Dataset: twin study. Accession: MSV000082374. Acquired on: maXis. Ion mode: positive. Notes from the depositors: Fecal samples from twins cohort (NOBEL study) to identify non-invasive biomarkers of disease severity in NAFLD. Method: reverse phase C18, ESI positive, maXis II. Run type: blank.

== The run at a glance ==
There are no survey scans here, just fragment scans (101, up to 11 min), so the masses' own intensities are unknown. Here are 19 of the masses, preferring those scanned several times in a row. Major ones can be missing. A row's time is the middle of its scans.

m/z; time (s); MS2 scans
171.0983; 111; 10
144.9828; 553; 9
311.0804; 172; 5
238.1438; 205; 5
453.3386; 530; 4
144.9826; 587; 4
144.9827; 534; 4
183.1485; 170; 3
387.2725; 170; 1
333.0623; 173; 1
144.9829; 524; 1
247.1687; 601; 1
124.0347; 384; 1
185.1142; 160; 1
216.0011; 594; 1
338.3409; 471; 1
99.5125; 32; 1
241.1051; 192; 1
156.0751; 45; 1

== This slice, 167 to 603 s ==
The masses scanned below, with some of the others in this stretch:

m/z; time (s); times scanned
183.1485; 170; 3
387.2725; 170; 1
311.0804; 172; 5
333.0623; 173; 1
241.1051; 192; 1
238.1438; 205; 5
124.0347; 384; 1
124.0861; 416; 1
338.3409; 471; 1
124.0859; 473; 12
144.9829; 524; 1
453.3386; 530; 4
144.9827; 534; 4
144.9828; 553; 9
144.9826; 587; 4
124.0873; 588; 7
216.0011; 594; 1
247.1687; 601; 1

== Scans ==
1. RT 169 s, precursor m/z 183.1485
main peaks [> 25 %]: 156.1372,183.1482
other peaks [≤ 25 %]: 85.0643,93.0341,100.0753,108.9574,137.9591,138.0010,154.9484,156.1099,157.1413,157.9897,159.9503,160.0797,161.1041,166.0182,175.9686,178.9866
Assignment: Likely formula C10H18N2O ([M+H]+, ion C10H19N2O+). A better scan would help confirm this.
Peak assignments:
m/z 85.0643 C5H9O+
m/z 156.1372 C9H18NO+
m/z 183.1482 C10H19N2O+ precursor

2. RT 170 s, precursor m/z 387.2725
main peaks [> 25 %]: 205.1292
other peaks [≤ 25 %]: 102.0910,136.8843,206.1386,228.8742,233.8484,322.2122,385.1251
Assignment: Appears at about the same time as scan 1, and the two masses fit one molecule, C10H18N2O, as [M+H]+ there and [2M+Na]+ here. So this ion is probably C20H36N4NaO2+.
Peak assignments:
m/z 102.0910 C5H12NO+
m/z 205.1292 C10H18N2NaO+

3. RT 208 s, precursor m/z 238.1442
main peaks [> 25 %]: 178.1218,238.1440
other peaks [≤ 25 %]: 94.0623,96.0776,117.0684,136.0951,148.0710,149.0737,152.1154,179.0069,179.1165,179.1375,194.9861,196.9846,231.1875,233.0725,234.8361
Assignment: Best ion formula, uncertain: C13H20NO3+.
Peak assignments:
m/z 178.1218 C11H16NO+
m/z 238.1440 C13H20NO3+ precursor

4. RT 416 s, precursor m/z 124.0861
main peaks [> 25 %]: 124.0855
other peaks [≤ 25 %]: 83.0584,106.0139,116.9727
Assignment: Best ion formula, uncertain: C6H10N3+. A better scan would help confirm this.

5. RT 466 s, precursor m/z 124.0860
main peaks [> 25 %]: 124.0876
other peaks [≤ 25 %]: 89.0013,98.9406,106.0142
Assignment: Best ion formula, uncertain: C6H10N3+. A better scan would help confirm this.

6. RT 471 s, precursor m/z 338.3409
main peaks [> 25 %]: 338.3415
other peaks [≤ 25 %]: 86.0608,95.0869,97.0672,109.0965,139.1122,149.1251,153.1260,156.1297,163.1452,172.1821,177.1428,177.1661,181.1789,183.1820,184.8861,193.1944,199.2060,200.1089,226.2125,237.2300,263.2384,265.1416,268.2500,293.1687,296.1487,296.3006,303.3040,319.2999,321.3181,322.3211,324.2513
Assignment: Best ion formula, uncertain: C22H44NO+.

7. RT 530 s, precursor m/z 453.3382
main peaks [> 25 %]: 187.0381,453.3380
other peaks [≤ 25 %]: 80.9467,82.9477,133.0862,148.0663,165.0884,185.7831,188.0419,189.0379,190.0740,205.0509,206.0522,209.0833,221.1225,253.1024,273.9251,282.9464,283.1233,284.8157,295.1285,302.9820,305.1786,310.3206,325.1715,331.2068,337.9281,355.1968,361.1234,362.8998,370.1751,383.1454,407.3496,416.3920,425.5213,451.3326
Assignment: Best ion formula, uncertain: C30H45O3+. A better scan would help confirm this.
Peak assignments:
m/z 187.0381 C11H7O3+
m/z 453.3380 C30H45O3+ precursor

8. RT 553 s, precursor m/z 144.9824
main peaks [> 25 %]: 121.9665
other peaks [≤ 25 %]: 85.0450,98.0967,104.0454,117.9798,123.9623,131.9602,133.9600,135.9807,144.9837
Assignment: Reads as inorganic or metal-containing ion.

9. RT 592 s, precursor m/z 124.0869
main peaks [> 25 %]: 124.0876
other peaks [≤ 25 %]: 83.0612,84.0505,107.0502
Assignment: The ion is C6H10N3+. A better scan would help confirm this.

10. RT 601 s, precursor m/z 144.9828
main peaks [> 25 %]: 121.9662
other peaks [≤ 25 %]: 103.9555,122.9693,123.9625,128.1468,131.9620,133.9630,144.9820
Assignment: Reads as inorganic or metal-containing ion.

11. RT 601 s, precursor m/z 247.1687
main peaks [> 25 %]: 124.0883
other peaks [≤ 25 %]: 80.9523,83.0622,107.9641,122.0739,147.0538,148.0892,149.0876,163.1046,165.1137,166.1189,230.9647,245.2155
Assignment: Best ion formula, uncertain: C16H23O2+. A better scan would help confirm this.

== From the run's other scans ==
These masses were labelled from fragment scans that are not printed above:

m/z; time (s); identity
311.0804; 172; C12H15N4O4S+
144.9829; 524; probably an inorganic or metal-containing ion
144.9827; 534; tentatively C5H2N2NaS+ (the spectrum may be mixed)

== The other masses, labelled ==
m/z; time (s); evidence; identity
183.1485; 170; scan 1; probably C10H18N2O [M+H]+
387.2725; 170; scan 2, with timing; probably [2M+Na]+ of the molecule that gives 183.1485 (C10H18N2O)
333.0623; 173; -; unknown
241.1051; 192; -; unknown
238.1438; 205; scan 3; tentatively C13H20NO3+
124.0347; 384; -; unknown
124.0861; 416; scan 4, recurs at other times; tentatively C6H10N3+ (perhaps background, or a peak's tail)
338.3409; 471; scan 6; tentatively C22H44NO+
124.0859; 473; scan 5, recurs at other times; tentatively C6H10N3+ (perhaps background, or a peak's tail)
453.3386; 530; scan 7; tentatively C30H45O3+
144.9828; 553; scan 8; probably an inorganic or metal-containing ion
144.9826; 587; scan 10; probably an inorganic or metal-containing ion
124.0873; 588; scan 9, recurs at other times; probably C6H10N3+ (perhaps background, or a peak's tail)
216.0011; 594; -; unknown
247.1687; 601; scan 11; tentatively C16H23O2+

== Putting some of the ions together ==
- At 170 s, 2 masses probably come from one molecule, C10H18N2O: 183.1485 [M+H]+ and 387.2725 [2M+Na]+.